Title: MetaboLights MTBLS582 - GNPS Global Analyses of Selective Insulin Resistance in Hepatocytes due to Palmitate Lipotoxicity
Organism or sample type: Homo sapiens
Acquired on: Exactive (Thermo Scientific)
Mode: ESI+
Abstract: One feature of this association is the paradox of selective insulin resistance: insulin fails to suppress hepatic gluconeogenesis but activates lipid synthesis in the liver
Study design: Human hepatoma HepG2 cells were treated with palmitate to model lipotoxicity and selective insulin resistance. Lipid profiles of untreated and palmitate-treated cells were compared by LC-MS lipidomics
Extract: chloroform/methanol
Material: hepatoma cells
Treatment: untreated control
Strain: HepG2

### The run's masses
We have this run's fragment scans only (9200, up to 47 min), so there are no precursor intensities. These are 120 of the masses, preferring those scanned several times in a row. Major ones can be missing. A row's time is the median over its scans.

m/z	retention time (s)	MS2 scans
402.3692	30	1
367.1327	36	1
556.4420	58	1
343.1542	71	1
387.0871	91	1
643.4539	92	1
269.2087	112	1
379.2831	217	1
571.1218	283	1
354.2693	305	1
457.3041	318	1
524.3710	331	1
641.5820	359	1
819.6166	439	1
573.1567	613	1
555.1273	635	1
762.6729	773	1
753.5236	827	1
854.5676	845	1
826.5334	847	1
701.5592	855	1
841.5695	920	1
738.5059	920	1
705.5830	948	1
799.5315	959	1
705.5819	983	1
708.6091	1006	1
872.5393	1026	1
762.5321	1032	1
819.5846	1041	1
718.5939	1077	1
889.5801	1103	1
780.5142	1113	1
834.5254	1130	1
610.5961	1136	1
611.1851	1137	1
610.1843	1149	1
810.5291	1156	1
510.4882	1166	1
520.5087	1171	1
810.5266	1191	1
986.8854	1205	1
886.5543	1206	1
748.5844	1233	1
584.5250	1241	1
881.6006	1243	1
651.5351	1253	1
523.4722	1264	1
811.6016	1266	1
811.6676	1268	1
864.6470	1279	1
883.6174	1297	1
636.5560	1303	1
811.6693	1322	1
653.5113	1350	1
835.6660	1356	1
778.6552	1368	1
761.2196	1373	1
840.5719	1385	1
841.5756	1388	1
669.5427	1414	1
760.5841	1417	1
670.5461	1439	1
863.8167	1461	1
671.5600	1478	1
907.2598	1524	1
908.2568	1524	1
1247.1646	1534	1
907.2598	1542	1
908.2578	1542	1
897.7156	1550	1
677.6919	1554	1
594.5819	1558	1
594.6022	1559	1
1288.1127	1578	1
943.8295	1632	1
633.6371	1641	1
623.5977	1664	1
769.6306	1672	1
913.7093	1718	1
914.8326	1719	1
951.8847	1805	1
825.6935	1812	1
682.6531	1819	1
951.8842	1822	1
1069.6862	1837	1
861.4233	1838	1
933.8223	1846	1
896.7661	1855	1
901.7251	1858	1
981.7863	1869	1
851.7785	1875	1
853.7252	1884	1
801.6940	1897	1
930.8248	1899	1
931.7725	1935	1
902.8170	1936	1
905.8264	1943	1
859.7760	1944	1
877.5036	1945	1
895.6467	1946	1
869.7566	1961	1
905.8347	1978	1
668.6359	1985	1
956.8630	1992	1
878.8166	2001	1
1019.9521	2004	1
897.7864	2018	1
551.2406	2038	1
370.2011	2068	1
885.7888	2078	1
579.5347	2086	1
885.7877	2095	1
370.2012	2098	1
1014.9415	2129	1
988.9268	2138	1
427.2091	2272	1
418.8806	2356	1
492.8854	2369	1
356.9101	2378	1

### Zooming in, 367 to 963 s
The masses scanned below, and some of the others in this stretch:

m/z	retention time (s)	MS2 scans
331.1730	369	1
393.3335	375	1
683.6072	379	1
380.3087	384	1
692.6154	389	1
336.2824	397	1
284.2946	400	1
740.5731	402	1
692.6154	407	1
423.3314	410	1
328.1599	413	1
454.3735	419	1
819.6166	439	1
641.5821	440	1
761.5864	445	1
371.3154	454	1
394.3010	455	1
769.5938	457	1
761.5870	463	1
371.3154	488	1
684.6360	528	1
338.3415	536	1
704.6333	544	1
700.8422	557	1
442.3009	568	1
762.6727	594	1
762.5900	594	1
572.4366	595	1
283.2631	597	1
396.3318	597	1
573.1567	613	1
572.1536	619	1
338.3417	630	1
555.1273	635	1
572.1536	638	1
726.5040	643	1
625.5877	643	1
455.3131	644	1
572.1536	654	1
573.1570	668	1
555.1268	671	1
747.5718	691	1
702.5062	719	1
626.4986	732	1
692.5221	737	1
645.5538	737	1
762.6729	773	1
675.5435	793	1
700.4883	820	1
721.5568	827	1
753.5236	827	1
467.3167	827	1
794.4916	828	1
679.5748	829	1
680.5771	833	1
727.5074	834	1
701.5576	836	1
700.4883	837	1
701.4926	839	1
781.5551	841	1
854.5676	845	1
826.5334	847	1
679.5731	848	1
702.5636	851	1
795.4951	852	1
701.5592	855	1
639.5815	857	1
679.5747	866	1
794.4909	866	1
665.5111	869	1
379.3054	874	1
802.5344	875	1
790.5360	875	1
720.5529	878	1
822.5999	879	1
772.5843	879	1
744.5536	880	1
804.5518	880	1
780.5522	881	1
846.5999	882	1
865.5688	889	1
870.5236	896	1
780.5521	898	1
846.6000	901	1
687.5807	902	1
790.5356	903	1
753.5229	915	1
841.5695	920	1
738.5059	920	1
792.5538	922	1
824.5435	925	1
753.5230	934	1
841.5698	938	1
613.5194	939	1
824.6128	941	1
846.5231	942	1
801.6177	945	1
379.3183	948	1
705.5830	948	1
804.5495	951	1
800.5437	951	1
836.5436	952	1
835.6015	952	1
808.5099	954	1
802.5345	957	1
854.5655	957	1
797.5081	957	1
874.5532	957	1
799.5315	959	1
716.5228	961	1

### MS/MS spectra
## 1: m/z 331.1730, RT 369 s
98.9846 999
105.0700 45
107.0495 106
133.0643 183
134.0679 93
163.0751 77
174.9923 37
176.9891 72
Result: The ion is C19H24NO4+. The selected precursor is its M+1 isotope peak.

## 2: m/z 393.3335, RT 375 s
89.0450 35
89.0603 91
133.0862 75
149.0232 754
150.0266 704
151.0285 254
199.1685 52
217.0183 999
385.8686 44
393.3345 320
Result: Fragments with one fitting formula: 133.0862 C6H13O3+, 89.0603 C4H9O2+.

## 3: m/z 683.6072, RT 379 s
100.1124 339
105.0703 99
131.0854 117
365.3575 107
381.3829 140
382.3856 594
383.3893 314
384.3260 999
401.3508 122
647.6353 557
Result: Fragments with one fitting formula: 105.0703 C8H9+, 100.1124 C6H14N+.

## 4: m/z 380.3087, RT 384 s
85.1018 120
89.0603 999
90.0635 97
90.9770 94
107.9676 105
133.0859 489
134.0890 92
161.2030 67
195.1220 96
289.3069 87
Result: Fragments with one fitting formula: 89.0603 C4H9O2+, 85.1018 C6H13+.

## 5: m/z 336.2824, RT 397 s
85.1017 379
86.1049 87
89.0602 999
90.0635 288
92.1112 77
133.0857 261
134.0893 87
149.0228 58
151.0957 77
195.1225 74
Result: Likely formula C18H38O5 ([M+H]+, ion C18H39O5+). The selected precursor is its M+1 isotope peak.

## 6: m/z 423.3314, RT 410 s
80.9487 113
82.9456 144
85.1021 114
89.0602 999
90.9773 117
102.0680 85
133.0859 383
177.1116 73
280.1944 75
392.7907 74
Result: Tentative composition C22H47O7+. Another ion of the same compound would help confirm this.
Peak assignments:
m/z 85.1021 C6H13+
m/z 89.0602 C4H9O2+
m/z 133.0859 C6H13O3+

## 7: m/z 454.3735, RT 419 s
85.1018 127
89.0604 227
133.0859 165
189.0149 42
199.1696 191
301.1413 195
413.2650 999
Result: Fragments with one fitting formula: 89.0604 C4H9O2+, 85.1018 C6H13+.

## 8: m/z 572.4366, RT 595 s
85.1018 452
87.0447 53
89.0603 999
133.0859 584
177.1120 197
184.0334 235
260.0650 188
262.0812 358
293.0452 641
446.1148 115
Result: Likely formula C28H58O10 ([M+NH4]+, ion C28H62NO10+).
Peak assignments:
m/z 85.1018 C6H13+
m/z 87.0447 C4H7O2+
m/z 89.0603 C4H9O2+
m/z 133.0859 C6H13O3+
m/z 177.1120 C8H17O4+
Candidates for C28H58O10 [M+NH4]+, with the chance of each:
CCCCCCCCCCOCCOCCOCCOCCOCCOCCOCCOCCOCCO 0.57
CC(C)CCCCCCCOCCOCCOCCOCCOCCOCCOCCOCCOCCO 0.05
none of these 0.38

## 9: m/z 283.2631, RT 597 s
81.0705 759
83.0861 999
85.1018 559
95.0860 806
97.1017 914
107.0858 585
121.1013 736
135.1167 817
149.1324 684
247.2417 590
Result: The ion is C18H35O2+.
Peak assignments:
m/z 81.0705 C6H9+
m/z 83.0861 C6H11+
m/z 85.1018 C6H13+
m/z 95.0860 C7H11+
m/z 97.1017 C7H13+
m/z 107.0858 C8H11+
m/z 121.1013 C9H13+
m/z 135.1167 C10H15+
m/z 149.1324 C11H17+

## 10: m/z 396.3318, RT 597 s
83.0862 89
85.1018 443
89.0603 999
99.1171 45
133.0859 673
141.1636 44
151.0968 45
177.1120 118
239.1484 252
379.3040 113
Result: Likely formula C20H42O6 ([M+NH4]+, ion C20H46NO6+).
Peak assignments:
m/z 83.0862 C6H11+
m/z 85.1018 C6H13+
m/z 89.0603 C4H9O2+
m/z 99.1171 C7H15+
m/z 133.0859 C6H13O3+
m/z 141.1636 C10H21+
m/z 151.0968 C6H15O4+
m/z 177.1120 C8H17O4+
Candidates for C20H42O6 [M+NH4]+, with the chance of each:
2-[2-[2-[2-(2-decoxyethoxy)ethoxy]ethoxy]ethoxy]ethanol, CCCCCCCCCCOCCOCCOCCOCCOCCO 0.52
CCCCC(C)CCCCOCCOCCOCCOCCOCCO 0.06
CCCCCCC(C)CCOCCOCCOCCOCCOCCO 0.05
CC(C)CCCCCCCOCCOCCOCCOCCOCCO 0.04
CCCCCC(C)CCCOCCOCCOCCOCCOCCO 0.04
none of these 0.29

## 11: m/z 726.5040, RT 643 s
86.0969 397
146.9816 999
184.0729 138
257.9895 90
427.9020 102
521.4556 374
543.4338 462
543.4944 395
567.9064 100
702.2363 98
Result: Likely the lipid PC 30:1 (C38H74NO8P, [M+Na]+).
Peak assignments:
m/z 86.0969 C5H12N+
m/z 146.9816 C2H5NaO4P+
m/z 521.4556 C31H62NaO4+

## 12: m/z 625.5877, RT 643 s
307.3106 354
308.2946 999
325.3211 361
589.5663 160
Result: The ion is C38H77N2O4+.

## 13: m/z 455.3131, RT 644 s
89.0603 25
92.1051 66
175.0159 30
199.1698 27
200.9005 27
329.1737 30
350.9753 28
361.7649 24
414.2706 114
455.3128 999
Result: The ion is C27H44NaO4+. Another ion of the same compound would help confirm this.

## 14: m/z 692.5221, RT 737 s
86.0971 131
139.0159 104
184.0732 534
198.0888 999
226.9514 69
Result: Fragments are those of a phosphatidylcholine. Mass fits PC 29:0, C37H74NO8P, as [M+H]+.
Peak assignments:
m/z 86.0971 C5H12N+
m/z 139.0159 C3H8O4P+
m/z 184.0732 C5H15NO4P+
m/z 198.0888 C6H17NO4P+

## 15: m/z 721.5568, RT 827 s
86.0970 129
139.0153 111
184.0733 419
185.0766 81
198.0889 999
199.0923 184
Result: A weak lead: PC 31:0, C39H78NO8P, [M+H]+. The selected precursor is its M+1 isotope peak.

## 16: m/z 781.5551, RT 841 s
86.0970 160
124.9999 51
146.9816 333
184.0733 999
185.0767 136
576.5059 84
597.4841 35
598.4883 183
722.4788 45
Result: Tentative composition C42H80NNaO8P+. The selected precursor is its M+1 isotope peak.

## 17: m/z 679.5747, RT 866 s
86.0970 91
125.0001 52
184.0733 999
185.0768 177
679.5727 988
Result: Fragments with one fitting formula: 86.0970 C5H12N+. Tentative formulas, best first: C37H80N2O6P+ 0.09.

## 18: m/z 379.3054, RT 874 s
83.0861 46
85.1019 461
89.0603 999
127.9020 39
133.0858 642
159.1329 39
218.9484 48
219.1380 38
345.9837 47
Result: [M+H]+ of C20H42O6; a weak lead is 2-[2-[2-[2-(2-decoxyethoxy)ethoxy]ethoxy]ethoxy]ethanol, CCCCCCCCCCOCCOCCOCCOCCOCCO or something close to it.
Peak assignments:
m/z 83.0861 C6H11+
m/z 85.1019 C6H13+
m/z 89.0603 C4H9O2+
m/z 133.0858 C6H13O3+
Candidates for C20H42O6 [M+H]+, with the chance of each:
2-[2-[2-[2-(2-decoxyethoxy)ethoxy]ethoxy]ethoxy]ethanol, CCCCCCCCCCOCCOCCOCCOCCOCCO 0.36
CCCCCCC(C)CCOCCOCCOCCOCCOCCO 0.06
none of these 0.58

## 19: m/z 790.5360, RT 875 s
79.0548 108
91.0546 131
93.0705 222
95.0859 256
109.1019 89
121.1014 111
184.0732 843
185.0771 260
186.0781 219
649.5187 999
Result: The ion is C45H77NO8P+.
Peak assignments:
m/z 79.0548 C6H7+
m/z 91.0546 C7H7+
m/z 93.0705 C7H9+
m/z 95.0859 C7H11+
m/z 109.1019 C8H13+
m/z 121.1014 C9H13+
m/z 184.0732 C5H15NO4P+

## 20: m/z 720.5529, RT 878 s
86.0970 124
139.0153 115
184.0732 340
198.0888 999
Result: Likely formula C39H78NO8P ([M+H]+, ion C39H79NO8P+).
Peak assignments:
m/z 86.0970 C5H12N+
m/z 139.0153 C3H8O4P+
m/z 184.0732 C5H15NO4P+
m/z 198.0888 C6H17NO4P+
Candidates for C39H79NO8P [M]+, with the chance of each:
CCCCCCCCCCCCCCCC(=O)OCC(COP(=O)(OC)OCC[N+](C)(C)C)OC(=O)CCCCCCCCCCCCC (in silico) 0.05
CCCCCCCCCCCCCCCC(=O)OC(COC(=O)CCCCCCCCCCCCC)COP(=O)(OC)OCC[N+](C)(C)C (in silico) 0.05
none of these 0.90

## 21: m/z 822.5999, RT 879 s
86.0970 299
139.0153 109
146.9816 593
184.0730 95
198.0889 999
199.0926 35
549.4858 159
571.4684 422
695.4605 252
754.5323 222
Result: Tentative composition C47H85NO8P+.
Peak assignments:
m/z 86.0970 C5H12N+
m/z 139.0153 C3H8O4P+
m/z 198.0889 C6H17NO4P+
m/z 754.5323 C46H75O6P+•

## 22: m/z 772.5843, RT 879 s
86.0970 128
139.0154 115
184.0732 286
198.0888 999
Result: The ion is C43H83NO8P+.
Peak assignments:
m/z 86.0970 C5H12N+
m/z 139.0154 C3H8O4P+
m/z 184.0732 C5H15NO4P+
m/z 198.0888 C6H17NO4P+
Candidates for C43H83NO8P [M]+, with the chance of each:
CCCCCC=CCC=CCCCCCCCC(=O)OC(COC(=O)CCCCCCCCCCCCCCC)COP(=O)(OC)OCC[N+](C)(C)C (in silico) 0.16
none of these 0.84

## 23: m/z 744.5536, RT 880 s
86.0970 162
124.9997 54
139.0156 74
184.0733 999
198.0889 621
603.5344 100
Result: The ion is C41H79NO8P+.
Peak assignments:
m/z 86.0970 C5H12N+
m/z 124.9997 C2H6O4P+
m/z 139.0156 C3H8O4P+
m/z 184.0733 C5H15NO4P+
m/z 198.0889 C6H17NO4P+

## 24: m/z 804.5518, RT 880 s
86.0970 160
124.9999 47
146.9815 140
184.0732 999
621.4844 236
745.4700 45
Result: [M+H]+ of PC 38:7, C46H78NO8P.
Peak assignments:
m/z 86.0970 C5H12N+
m/z 124.9999 C2H6O4P+
m/z 184.0732 C5H15NO4P+

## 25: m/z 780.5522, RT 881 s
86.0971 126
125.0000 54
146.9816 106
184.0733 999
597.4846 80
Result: Likely formula C44H78NO8P ([M+H]+, ion C44H79NO8P+).
Peak assignments:
m/z 86.0971 C5H12N+
m/z 125.0000 C2H6O4P+
m/z 184.0733 C5H15NO4P+

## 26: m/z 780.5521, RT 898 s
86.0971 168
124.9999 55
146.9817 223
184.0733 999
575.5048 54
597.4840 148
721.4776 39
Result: Likely the lipid PC 36:5 (C44H78NO8P, [M+H]+).
Peak assignments:
m/z 86.0971 C5H12N+
m/z 124.9999 C2H6O4P+
m/z 184.0733 C5H15NO4P+
m/z 575.5048 C37H67O4+

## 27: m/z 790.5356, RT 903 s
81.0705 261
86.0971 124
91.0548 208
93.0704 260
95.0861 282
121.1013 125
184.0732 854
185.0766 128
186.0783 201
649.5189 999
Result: The ion is C45H77NO8P+.
Peak assignments:
m/z 81.0705 C6H9+
m/z 86.0971 C5H12N+
m/z 91.0548 C7H7+
m/z 93.0704 C7H9+
m/z 95.0861 C7H11+
m/z 121.1013 C9H13+
m/z 184.0732 C5H15NO4P+

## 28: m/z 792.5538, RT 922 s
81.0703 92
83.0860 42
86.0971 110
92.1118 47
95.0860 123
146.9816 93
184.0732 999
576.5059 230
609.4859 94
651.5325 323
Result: Tentative composition C45H79NO8P+.
Peak assignments:
m/z 81.0703 C6H9+
m/z 83.0860 C6H11+
m/z 86.0971 C5H12N+
m/z 95.0860 C7H11+
m/z 184.0732 C5H15NO4P+
m/z 609.4859 C33H70O7P+

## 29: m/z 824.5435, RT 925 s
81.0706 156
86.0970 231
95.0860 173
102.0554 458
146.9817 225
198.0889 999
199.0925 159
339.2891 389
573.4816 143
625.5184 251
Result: Likely formula C45H78NO10P ([M+H]+, ion C45H79NO10P+).
Peak assignments:
m/z 81.0706 C6H9+
m/z 86.0970 C5H12N+
m/z 95.0860 C7H11+
m/z 102.0554 C4H8NO2+
m/z 198.0889 C6H17NO4P+
Candidates for C45H78NO10P [M+H]+, with the chance of each:
CCCCCC=CCC=CCC=CCC=CCCCC(=O)OCC(COP(=O)(O)OCCNCC(=O)O)OC(=O)CCCCCCCC=CCCCCCCCC 0.13
CCCCCC=CCC=CCC=CCC=CCCCC(=O)OC(COC(=O)CCCCCCCC=CCCCCCCCC)COP(=O)(O)OCCNCC(=O)O (in silico) 0.08
none of these 0.79

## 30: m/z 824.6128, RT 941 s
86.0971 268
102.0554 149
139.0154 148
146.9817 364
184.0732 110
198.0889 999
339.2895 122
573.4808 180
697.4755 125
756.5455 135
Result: Tentative composition C47H87NO8P+.
Peak assignments:
m/z 86.0971 C5H12N+
m/z 102.0554 C4H8NO2+
m/z 139.0154 C3H8O4P+
m/z 184.0732 C5H15NO4P+
m/z 198.0889 C6H17NO4P+

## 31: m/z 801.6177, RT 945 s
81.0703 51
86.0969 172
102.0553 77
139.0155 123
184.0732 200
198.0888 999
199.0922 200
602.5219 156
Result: Fragments with one fitting formula: 102.0553 C4H8NO2+, 86.0969 C5H12N+, 81.0703 C6H9+.

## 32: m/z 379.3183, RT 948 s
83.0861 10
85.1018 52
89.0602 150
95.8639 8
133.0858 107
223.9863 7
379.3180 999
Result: Tentative composition C22H44NaO3+.
Peak assignments:
m/z 83.0861 C6H11+
m/z 85.1018 C6H13+
m/z 379.3180 C22H44NaO3+ (precursor)

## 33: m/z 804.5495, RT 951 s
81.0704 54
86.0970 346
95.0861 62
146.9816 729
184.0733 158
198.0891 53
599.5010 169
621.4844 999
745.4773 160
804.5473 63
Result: The ion is C44H80NNaO8P+.

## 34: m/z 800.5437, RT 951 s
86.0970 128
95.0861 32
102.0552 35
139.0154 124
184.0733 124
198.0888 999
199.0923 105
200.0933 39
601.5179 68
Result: Tentative composition C43H79NO10P+. Class: Glycerophospholipids.
Peak assignments:
m/z 86.0970 C5H12N+
m/z 139.0154 C3H8O4P+
m/z 184.0733 C5H15NO4P+
m/z 198.0888 C6H17NO4P+

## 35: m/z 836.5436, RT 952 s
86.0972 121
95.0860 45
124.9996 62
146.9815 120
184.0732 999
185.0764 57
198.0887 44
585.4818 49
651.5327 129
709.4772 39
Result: Tentative composition C46H79NO10P+. This spectrum alone may not be enough to confirm it.
Peak assignments:
m/z 95.0860 C7H11+
m/z 124.9996 C2H6O4P+
m/z 184.0732 C5H15NO4P+

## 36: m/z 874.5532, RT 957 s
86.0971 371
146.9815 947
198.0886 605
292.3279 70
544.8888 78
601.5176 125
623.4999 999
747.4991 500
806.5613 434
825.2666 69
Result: Fragments with one fitting formula: 86.0971 C5H12N+.

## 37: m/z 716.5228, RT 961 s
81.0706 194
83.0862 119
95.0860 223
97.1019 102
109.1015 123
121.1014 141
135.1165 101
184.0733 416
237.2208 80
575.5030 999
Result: The ion is C39H75NO8P+.
Peak assignments:
m/z 81.0706 C6H9+
m/z 83.0862 C6H11+
m/z 95.0860 C7H11+
m/z 97.1019 C7H13+
m/z 109.1015 C8H13+
m/z 121.1014 C9H13+
m/z 135.1165 C10H15+
m/z 184.0733 C5H15NO4P+

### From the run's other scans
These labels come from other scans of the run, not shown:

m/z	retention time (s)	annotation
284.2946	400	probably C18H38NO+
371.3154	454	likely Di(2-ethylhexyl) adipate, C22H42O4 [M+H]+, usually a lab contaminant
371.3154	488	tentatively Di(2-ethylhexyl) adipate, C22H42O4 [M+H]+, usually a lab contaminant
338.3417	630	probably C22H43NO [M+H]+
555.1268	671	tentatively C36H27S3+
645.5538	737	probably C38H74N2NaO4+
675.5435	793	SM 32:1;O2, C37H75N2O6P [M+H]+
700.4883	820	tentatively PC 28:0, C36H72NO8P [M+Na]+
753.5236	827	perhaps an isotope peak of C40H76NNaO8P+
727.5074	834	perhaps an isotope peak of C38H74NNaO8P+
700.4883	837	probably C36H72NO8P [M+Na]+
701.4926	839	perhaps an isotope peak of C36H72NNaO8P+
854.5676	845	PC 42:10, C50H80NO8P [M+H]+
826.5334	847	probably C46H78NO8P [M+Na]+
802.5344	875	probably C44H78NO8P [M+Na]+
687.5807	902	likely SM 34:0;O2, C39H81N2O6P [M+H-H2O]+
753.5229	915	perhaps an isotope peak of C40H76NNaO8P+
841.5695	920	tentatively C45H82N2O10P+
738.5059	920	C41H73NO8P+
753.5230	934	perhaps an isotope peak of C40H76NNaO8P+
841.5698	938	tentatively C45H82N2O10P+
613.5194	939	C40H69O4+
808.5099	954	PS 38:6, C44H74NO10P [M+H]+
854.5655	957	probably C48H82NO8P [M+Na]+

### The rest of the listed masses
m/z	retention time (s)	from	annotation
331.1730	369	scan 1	perhaps an isotope peak of C19H24NO4+
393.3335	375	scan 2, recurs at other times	not assigned (perhaps background, or a peak's tail)
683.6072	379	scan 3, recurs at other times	not assigned (perhaps background, or a peak's tail)
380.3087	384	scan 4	not assigned
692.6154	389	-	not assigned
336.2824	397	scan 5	perhaps an isotope peak of C18H39O5+
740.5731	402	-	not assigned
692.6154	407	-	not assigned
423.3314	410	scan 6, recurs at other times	tentatively C22H47O7+ (perhaps background, or a peak's tail)
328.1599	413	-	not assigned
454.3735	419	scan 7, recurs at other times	not assigned (perhaps background, or a peak's tail)
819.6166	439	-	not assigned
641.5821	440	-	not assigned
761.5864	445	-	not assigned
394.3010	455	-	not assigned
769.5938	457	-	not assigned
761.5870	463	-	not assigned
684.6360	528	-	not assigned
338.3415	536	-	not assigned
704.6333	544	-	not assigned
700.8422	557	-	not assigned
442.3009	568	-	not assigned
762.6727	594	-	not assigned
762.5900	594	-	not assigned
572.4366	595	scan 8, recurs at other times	probably C28H58O10 [M+NH4]+ (perhaps background, or a peak's tail)
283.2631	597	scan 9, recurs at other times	C18H35O2+ (perhaps background, or a peak's tail)
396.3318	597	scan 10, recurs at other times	probably C20H42O6 [M+NH4]+ (perhaps background, or a peak's tail)
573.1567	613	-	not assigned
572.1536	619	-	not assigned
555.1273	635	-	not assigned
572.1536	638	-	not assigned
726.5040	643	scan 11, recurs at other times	likely PC 30:1, C38H74NO8P [M+Na]+ (perhaps background, or a peak's tail)
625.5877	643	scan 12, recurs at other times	probably C38H77N2O4+ (perhaps background, or a peak's tail)
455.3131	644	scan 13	probably C27H44NaO4+
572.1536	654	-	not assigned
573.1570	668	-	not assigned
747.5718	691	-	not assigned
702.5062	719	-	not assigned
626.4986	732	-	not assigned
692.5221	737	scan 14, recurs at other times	PC 29:0, C37H74NO8P [M+H]+ (perhaps background, or a peak's tail)
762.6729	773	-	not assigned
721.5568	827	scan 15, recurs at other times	perhaps an isotope peak of C39H79NO8P+ (perhaps background, or a peak's tail)
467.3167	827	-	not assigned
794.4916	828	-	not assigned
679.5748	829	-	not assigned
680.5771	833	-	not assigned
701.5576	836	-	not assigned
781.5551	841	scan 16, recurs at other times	perhaps an isotope peak of C42H80NNaO8P+ (perhaps background, or a peak's tail)
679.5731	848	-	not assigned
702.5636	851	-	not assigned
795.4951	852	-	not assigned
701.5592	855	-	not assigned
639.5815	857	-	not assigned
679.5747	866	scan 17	not assigned
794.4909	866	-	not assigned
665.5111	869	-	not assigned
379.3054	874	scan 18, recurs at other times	tentatively 2-[2-[2-[2-(2-decoxyethoxy)ethoxy]ethoxy]ethoxy]ethanol or an isomer, C20H42O6 [M+H]+, usually a lab contaminant (perhaps background, or a peak's tail)
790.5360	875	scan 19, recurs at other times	C45H77NO8P+ (perhaps background, or a peak's tail)
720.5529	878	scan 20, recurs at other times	probably C39H78NO8P [M+H]+ (perhaps background, or a peak's tail)
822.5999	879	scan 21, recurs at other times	tentatively C47H85NO8P+ (perhaps background, or a peak's tail)
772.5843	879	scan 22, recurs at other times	C43H83NO8P+ (perhaps background, or a peak's tail)
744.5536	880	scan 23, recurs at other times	C41H79NO8P+ (perhaps background, or a peak's tail)
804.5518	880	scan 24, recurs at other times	PC 38:7, C46H78NO8P [M+H]+ (perhaps background, or a peak's tail)
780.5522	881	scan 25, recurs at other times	probably C44H78NO8P [M+H]+ (perhaps background, or a peak's tail)
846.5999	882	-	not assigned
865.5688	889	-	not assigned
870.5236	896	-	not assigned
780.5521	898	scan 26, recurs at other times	likely PC 36:5, C44H78NO8P [M+H]+ (perhaps background, or a peak's tail)
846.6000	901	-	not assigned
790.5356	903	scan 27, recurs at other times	C45H77NO8P+ (perhaps background, or a peak's tail)
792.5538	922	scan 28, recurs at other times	tentatively C45H79NO8P+ (perhaps background, or a peak's tail)
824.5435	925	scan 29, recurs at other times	probably C45H78NO10P [M+H]+ (perhaps background, or a peak's tail)
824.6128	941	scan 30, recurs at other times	tentatively C47H87NO8P+ (perhaps background, or a peak's tail)
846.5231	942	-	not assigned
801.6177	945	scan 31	not assigned
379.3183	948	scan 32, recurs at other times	tentatively C22H44NaO3+ (perhaps background, or a peak's tail)
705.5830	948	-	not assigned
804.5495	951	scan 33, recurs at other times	probably C44H80NNaO8P+ (perhaps background, or a peak's tail)
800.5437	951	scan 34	tentatively C43H79NO10P+
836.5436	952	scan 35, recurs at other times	tentatively C46H79NO10P+ (perhaps background, or a peak's tail)
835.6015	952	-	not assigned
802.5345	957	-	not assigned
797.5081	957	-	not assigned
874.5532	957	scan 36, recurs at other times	not assigned (perhaps background, or a peak's tail)
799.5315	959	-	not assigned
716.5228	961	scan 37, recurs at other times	C39H75NO8P+ (perhaps background, or a peak's tail)